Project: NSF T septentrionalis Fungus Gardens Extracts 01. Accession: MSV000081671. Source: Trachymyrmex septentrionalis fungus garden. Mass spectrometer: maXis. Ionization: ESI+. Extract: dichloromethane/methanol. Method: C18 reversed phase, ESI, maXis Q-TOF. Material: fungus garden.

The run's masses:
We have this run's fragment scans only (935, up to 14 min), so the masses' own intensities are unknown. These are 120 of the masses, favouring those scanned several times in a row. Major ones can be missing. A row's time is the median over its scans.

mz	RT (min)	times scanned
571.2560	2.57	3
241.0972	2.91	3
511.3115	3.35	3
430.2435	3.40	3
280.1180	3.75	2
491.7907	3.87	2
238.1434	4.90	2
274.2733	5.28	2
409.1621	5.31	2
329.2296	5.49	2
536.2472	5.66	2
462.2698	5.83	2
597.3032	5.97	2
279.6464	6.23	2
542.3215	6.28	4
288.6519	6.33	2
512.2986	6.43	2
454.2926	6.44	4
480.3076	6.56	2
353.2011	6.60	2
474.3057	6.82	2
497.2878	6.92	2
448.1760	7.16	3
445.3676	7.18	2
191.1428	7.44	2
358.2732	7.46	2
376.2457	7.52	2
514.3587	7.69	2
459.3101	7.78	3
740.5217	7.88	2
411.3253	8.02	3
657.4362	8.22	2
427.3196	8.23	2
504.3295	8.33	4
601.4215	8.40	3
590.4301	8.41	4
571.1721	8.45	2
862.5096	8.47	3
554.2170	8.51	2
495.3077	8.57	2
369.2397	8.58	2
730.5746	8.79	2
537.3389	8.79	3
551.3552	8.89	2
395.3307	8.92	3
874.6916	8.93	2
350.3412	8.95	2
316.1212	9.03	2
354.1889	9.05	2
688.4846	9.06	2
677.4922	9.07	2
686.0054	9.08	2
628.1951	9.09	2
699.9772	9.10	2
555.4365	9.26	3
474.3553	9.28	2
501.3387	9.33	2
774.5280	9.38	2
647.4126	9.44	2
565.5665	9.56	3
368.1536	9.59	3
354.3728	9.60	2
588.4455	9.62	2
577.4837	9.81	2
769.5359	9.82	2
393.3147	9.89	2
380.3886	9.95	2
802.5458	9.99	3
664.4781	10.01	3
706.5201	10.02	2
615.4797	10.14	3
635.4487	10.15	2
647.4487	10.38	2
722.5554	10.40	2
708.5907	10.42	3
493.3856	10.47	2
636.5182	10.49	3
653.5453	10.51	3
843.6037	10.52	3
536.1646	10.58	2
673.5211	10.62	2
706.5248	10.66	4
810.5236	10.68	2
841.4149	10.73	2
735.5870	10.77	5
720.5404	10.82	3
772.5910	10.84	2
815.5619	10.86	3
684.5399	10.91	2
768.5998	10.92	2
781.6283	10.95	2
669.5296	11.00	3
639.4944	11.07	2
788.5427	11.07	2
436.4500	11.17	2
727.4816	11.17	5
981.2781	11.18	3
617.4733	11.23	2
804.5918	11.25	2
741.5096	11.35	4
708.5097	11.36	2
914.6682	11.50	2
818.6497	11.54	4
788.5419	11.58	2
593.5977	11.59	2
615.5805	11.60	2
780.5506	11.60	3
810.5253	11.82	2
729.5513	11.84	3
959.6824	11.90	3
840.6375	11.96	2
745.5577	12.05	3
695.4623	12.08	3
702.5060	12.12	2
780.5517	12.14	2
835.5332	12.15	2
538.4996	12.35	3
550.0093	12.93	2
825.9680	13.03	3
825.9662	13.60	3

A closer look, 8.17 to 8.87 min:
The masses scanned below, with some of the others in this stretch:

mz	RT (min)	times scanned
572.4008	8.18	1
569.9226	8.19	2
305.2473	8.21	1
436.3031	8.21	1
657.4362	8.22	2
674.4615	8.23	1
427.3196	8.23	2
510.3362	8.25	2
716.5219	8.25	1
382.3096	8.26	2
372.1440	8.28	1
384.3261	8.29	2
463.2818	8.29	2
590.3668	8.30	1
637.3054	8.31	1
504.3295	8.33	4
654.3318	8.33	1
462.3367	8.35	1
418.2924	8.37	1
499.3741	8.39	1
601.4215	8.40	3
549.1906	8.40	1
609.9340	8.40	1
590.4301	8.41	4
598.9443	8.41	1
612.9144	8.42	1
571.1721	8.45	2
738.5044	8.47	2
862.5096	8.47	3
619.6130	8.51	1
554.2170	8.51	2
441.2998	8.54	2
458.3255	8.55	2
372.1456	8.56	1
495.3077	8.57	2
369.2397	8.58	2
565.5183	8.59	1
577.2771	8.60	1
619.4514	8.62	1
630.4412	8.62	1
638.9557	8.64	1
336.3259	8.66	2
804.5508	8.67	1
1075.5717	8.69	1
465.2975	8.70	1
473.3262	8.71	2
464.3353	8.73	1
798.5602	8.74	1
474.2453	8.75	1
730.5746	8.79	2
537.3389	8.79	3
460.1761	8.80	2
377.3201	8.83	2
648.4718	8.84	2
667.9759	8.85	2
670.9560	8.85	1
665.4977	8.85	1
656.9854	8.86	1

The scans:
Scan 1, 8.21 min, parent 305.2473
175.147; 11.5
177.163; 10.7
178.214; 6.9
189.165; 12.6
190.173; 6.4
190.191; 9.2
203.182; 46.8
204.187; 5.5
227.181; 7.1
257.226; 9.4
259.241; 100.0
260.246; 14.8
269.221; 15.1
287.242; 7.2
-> Tentative composition C20H33O2+. This spectrum alone may not be enough to confirm it.
Structure candidates for C20H32O2 [M+H]+, most likely first:
  8(14)-Abietenic acid, CC(C)C1C=C2CCC3C(C)(C(=O)O)CCCC3(C)C2CC1 22%
  Dihydroisopimaric acid, CCC1(C)CCC2C(=CCC3C(C)(C(=O)O)CCCC23C)C1 6%
  none of these 72%
Peaks:
  259.241: C19H31+
  257.226: C19H29+
  177.163: C13H21+

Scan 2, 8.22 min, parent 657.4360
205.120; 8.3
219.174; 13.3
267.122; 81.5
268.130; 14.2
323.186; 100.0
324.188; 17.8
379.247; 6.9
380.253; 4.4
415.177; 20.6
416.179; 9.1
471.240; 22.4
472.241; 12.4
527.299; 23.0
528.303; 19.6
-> Tentatively CC(C)(C)c1cc(CCC(=O)OCC(CO)(CO)COC(=O)CCc2cc(C(C)(C)C)c(O)c(C(C)(C)C)c2)cc(C(C)(C)C)c1O (C39H60O8, [M+H]+).
Structure candidates for C39H60O8 [M+H]+, most likely first:
  CC(C)(C)c1cc(CCC(=O)OCC(CO)(CO)COC(=O)CCc2cc(C(C)(C)C)c(O)c(C(C)(C)C)c2)cc(C(C)(C)C)c1O 61%
  CC(C)(C)c1cc(CCC(=O)OCC(C)(COC(=O)CCc2cc(C(C)(C)C)c(O)c(C(C)(C)C)c2)C(O)O)cc(C(C)(C)C)c1O 7%
  none of these 32%
Peaks:
  527.299: C31H43O7+
  471.240: C27H35O7+
  415.177: C23H27O7+
  379.247: C22H35O5+
  323.186: C18H27O5+
  268.130: C14H20O5+•
  267.122: C14H19O5+
  219.174: C15H23O+

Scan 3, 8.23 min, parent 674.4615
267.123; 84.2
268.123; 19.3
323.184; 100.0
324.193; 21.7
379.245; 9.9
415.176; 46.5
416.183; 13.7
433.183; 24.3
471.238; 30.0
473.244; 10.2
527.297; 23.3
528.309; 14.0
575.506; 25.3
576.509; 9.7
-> Comes out with scan 2, and the two masses fit one molecule, C39H60O8, as [M+H]+ there and [M+NH4]+ here. That would make the ion C39H64NO8+.
Peaks:
  528.309: C31H44O7+•
  433.183: C23H29O8+
  416.183: C23H28O7+•
  324.193: C18H28O5+•
  323.184: C18H27O5+
  267.123: C14H19O5+

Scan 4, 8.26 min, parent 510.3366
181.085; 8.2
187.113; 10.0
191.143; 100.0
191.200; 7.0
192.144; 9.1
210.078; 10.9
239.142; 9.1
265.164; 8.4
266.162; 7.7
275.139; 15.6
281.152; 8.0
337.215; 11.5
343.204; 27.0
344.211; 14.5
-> Likely formula C35H40O2 ([M+NH4]+, ion C35H44NO2+). A better scan would help confirm this.
Peaks:
  343.204: C25H27O+
  337.215: C23H29O2+
  281.152: C19H21O2+
  239.142: C17H19O+
  191.143: C13H19O+

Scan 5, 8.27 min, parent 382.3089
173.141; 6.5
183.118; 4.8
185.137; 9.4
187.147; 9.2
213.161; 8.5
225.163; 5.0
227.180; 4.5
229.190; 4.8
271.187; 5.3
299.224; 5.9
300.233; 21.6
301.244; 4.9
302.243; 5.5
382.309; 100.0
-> Ion formula C26H40NO+; adduct and structure open. A better scan would help confirm this.

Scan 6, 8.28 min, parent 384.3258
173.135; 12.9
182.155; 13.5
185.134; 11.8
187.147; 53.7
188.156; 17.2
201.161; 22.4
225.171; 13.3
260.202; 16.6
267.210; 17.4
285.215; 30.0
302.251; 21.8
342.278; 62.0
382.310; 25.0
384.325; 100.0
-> Tentative composition C26H42NO+.

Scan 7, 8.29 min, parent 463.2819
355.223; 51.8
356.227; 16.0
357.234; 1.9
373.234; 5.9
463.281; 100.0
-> Likely formula C28H40O4 ([M+Na]+, ion C28H40NaO4+).
Structure candidates for C28H40O4 [M+Na]+, most likely first:
  Jiangxienone, CC(C)C(C)C=CC(C)C1CCC2C(=CC(=O)OC3(C)CCC=CC3=O)C(=O)CCC21C 48%
  none of these 52%
Peaks:
  463.281: C28H40NaO4+ (precursor)
  373.234: C21H34NaO4+
  355.223: C21H32NaO3+

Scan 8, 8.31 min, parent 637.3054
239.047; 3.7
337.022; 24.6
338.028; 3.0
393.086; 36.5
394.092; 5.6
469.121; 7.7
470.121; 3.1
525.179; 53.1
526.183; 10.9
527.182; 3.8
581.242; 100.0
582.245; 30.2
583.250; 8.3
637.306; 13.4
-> Tentative composition C33H51O8P2+.
Structure candidates for C33H50O8P2 [M+H]+, most likely first:
  CC(C)(C)c1ccc(OP2(=O)OCC3(CO2)COP(=O)(Oc2ccc(C(C)(C)C)cc2C(C)(C)C)OC3)c(C(C)(C)C)c1 47%
  none of these 53%
Peaks:
  637.306: C33H51O8P2+ (precursor)
  581.242: C29H43O8P2+
  525.179: C25H35O8P2+
  393.086: C15H23O8P2+
  337.022: C11H15O8P2+

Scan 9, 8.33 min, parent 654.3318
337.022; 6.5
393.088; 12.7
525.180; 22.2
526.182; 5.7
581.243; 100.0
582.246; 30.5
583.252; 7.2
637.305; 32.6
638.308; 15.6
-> Tentative composition C33H54NO8P2+. This spectrum alone may not be enough to confirm it.
Structure candidates for C33H50O8P2 [M+NH4]+, most likely first:
  CC(C)(C)c1ccc(OP2(=O)OCC3(CO2)COP(=O)(Oc2ccc(C(C)(C)C)cc2C(C)(C)C)OC3)c(C(C)(C)C)c1 34%
  none of these 66%
Peaks:
  637.305: C33H51O8P2+
  581.243: C29H43O8P2+
  525.180: C25H35O8P2+
  393.088: C15H23O8P2+
  337.022: C11H15O8P2+

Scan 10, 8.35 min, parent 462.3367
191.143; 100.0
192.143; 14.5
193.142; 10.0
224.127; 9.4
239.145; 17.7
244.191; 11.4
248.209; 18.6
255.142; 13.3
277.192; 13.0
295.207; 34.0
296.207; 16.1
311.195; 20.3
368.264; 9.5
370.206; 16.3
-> Tentative composition C31H44NO2+.

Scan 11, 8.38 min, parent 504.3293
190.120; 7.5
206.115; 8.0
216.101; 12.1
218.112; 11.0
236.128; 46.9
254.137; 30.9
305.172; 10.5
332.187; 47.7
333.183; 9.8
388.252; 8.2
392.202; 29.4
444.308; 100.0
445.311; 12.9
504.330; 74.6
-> Tentative composition C27H47NNaO6+.
Peaks:
  504.330: C27H47NNaO6+ (precursor)
  444.308: C25H43NNaO4+
  392.202: C19H31NNaO6+
  305.172: C16H26NaO4+
  254.137: C11H21NNaO4+
  236.128: C13H18NO3+
  216.101: C13H14NO2+
  206.115: C10H17NNaO2+
  190.120: C10H17NNaO+

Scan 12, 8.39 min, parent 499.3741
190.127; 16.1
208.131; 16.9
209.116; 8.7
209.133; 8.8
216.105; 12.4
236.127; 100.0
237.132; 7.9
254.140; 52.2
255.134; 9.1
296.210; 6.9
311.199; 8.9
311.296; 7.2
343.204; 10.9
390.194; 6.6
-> Likely formula C27H47NO6 ([M+NH4]+, ion C27H51N2O6+). Another ion of the same compound would help confirm this.
Peaks:
  255.134: C12H19N2O4+
  254.140: C16H18N2O+•
  236.127: C13H18NO3+
  209.133: C16H17+

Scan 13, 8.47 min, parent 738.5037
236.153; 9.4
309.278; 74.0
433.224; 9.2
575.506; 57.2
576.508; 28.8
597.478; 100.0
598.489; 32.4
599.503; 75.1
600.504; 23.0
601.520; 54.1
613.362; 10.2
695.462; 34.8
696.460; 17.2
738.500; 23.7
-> Tentatively the lipid PE 34:2 (C39H74NO8P, [M+Na]+).
Peaks:
  738.500: C39H74NNaO8P+ (precursor)
  696.460: C36H68NNaO8P+
  695.462: C37H69NaO8P+
  575.506: C37H67O4+
  309.278: C20H37O2+

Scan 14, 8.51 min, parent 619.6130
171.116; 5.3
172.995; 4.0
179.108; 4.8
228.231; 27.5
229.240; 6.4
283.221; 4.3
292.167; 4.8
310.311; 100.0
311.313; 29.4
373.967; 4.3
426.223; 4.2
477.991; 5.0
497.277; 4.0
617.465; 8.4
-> Possibly a dimer of the ion at 310.311. Candidate ion formulas, none certain: C40H79N2O2+ 0.15.

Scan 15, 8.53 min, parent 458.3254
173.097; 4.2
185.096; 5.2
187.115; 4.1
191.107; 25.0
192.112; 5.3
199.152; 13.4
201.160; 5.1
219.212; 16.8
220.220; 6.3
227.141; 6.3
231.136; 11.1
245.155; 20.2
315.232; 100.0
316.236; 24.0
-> Tentative composition C28H44NO4+. Another ion of the same compound would help confirm this.
Peaks:
  315.232: C21H31O2+
  191.107: C12H15O2+
  185.096: C13H13O+

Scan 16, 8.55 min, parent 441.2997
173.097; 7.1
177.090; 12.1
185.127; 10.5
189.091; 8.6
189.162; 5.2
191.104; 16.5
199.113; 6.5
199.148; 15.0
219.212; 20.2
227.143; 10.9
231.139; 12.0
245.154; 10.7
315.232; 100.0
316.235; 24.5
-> Likely formula C28H40O4 ([M+H]+, ion C28H41O4+). A better scan would help confirm this.
Structure candidates for C28H40O4 [M+H]+, most likely first:
  Jiangxienone, CC(C)C(C)C=CC(C)C1CCC2C(=CC(=O)OC3(C)CCC=CC3=O)C(=O)CCC21C 15%
  none of these 85%
Peaks:
  315.232: C21H31O2+
  245.154: C16H21O2+
  227.143: C16H19O+
  199.148: C15H19+
  189.091: C12H13O2+
  177.090: C11H13O2+
  173.097: C12H13O+

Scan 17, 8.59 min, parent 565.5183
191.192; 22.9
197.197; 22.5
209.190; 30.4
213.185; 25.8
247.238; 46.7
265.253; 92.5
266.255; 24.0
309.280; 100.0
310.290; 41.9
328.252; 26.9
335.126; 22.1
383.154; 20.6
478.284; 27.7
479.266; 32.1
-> Tentative composition C36H69O4+. Some main peaks are unassigned, so the spectrum may be mixed.

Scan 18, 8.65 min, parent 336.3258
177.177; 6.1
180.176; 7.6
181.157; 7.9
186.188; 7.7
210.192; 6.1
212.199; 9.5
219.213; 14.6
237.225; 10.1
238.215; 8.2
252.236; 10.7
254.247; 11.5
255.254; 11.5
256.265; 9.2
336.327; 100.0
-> Tentative composition C22H42NO+. A better scan would help confirm this.

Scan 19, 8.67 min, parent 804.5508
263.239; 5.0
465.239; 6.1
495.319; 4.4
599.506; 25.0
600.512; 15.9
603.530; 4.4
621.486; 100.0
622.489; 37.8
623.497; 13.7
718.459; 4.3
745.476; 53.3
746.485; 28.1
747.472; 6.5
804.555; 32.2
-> Ion formula C44H80NNaO8P+; adduct and structure open.
Peaks:
  804.555: C44H80NNaO8P+ (precursor)
  746.485: C41H72NaO8P+•
  745.476: C41H71NaO8P+
  603.530: C37H72NaO4+
  495.319: C26H49NaO5P+

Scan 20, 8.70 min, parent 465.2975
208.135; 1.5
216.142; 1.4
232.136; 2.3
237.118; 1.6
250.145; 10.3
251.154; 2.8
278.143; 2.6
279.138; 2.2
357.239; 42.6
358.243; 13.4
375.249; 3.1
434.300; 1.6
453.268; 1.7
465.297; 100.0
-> Tentative composition C28H42NaO4+.
Structure candidates for C28H42O4 [M+Na]+, most likely first:
  Chaxine E, CC(C)C(C)CCC(C)C1CCC2C(=CC(=O)OC3(C)CCC=CC3=O)C(=O)CCC21C 29%
  none of these 71%
Peaks:
  465.297: C28H42NaO4+ (precursor)
  375.249: C21H36NaO4+
  357.239: C21H34NaO3+

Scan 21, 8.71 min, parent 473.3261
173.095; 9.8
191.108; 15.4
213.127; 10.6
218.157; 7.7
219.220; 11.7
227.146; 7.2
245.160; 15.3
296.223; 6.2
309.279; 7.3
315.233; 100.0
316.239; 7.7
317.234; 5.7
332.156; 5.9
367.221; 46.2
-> Tentative composition C29H45O5+.
Peaks:
  315.233: C21H31O2+
  309.279: C20H37O2+
  213.127: C15H17O+
  173.095: C12H13O+

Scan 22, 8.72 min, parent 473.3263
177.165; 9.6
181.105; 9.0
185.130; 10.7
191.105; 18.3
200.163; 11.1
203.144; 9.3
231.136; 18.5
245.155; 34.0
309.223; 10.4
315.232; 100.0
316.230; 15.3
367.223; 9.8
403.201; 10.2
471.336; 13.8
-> Tentative composition C29H45O5+. A better scan would help confirm this.

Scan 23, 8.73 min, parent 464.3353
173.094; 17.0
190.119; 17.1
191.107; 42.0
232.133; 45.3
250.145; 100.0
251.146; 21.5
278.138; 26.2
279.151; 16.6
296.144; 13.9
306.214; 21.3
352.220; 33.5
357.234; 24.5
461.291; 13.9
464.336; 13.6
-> Tentative composition C27H46NO5+.
Peaks:
  464.336: C27H46NO5+ (precursor)
  278.138: C15H20NO4+
  250.145: C14H20NO3+
  232.133: C14H18NO2+
  191.107: C12H15O2+

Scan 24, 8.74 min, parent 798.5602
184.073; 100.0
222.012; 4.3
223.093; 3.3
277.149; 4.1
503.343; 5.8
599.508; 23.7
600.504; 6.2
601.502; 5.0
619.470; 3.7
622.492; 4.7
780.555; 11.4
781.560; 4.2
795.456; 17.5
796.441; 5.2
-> Tentative composition C42H82NNaO9P+. Another ion of the same compound would help confirm this.
Peaks:
  622.492: C35H70NNaO4P+

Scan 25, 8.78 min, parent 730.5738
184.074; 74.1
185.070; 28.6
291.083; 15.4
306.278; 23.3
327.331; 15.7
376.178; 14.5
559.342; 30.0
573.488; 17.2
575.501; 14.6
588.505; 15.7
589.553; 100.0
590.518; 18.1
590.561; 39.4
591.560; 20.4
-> Tentative composition C41H81NO7P+.

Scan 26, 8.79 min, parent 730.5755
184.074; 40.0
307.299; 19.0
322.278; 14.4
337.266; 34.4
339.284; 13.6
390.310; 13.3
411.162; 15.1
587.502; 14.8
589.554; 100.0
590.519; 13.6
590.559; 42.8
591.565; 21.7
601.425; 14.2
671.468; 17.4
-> Tentative composition C41H81NO7P+.
Peaks:
  589.554: C39H73O3+
  587.502: C38H67O4+
  307.299: C21H39O+
  184.074: C5H15NO4P+

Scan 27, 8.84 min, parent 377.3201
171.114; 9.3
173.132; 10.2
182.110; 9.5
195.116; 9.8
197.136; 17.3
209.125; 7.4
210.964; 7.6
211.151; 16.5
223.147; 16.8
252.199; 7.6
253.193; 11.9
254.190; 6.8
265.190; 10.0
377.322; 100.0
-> Tentative composition C28H41+. Another ion of the same compound would help confirm this.

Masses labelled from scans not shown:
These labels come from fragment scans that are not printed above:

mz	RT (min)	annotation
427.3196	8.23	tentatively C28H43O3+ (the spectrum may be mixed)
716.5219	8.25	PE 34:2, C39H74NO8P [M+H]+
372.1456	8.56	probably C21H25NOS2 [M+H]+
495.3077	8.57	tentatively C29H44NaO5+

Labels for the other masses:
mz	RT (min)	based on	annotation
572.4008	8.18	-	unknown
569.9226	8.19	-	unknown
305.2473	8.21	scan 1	tentatively C20H33O2+
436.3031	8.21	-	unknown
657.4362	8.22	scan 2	tentatively CC(C)(C)c1cc(CCC(=O)OCC(CO)(CO)COC(=O)CCc2cc(C(C)(C)C)c(O)c(C(C)(C)C)c2)cc(C(C)(C)C)c1O, C39H60O8 [M+H]+, usually a lab contaminant
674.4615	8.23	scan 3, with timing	probably [M+NH4]+ of the molecule that gives 657.4362 (C39H60O8), usually a lab contaminant
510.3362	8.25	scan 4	probably C35H40O2 [M+NH4]+
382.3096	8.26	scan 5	probably C26H40NO+
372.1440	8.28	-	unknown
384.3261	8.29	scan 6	tentatively C26H42NO+
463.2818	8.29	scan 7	probably C28H40O4 [M+Na]+
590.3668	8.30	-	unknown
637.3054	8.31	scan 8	tentatively C33H51O8P2+
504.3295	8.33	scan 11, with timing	probably [M+Na]+ of the molecule that gives 499.3741 (C27H47NO6)
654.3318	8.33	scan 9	tentatively C33H54NO8P2+
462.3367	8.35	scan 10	tentatively C31H44NO2+
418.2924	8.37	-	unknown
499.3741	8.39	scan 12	probably C27H47NO6 [M+NH4]+
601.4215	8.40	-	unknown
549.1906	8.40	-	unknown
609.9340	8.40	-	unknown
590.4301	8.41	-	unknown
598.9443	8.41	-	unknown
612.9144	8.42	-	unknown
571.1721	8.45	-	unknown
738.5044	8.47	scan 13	tentatively PE 34:2, C39H74NO8P [M+Na]+
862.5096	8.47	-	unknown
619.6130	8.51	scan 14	unknown
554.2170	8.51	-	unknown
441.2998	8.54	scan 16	probably C28H40O4 [M+H]+
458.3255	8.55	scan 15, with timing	probably [M+NH4]+ of the molecule that gives 441.2998 (C28H40O4)
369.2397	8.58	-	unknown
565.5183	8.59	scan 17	tentatively C36H69O4+ (the spectrum may be mixed)
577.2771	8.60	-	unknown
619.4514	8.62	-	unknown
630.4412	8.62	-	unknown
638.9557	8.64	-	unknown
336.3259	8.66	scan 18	tentatively C22H42NO+
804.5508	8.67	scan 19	C44H80NNaO8P+
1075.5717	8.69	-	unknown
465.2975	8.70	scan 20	tentatively C28H42NaO4+
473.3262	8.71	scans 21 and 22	tentatively C29H45O5+
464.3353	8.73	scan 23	tentatively C27H46NO5+
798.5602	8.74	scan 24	tentatively C42H82NNaO9P+
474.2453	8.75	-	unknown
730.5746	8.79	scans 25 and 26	tentatively C41H81NO7P+
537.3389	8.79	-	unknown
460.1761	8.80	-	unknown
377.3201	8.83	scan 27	tentatively C28H41+
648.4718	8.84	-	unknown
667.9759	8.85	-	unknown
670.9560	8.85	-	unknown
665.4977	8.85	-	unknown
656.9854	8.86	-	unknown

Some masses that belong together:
- At 8.22 min, 2 masses probably come from one molecule, tentatively CC(C)(C)c1cc(CCC(=O)OCC(CO)(CO)COC(=O)CCc2cc(C(C)(C)C)c(O)c(C(C)(C)C)c2)cc(C(C)(C)C)c1O (C39H60O8), usually a lab contaminant: 657.4362 [M+H]+ and 674.4615 [M+NH4]+.
- At 8.39 min, 2 masses probably come from one molecule, C27H47NO6: 499.3741 [M+NH4]+ and 504.3295 [M+Na]+.
- At 8.54 min, 2 masses probably come from one molecule, C28H40O4: 441.2998 [M+H]+ and 458.3255 [M+NH4]+.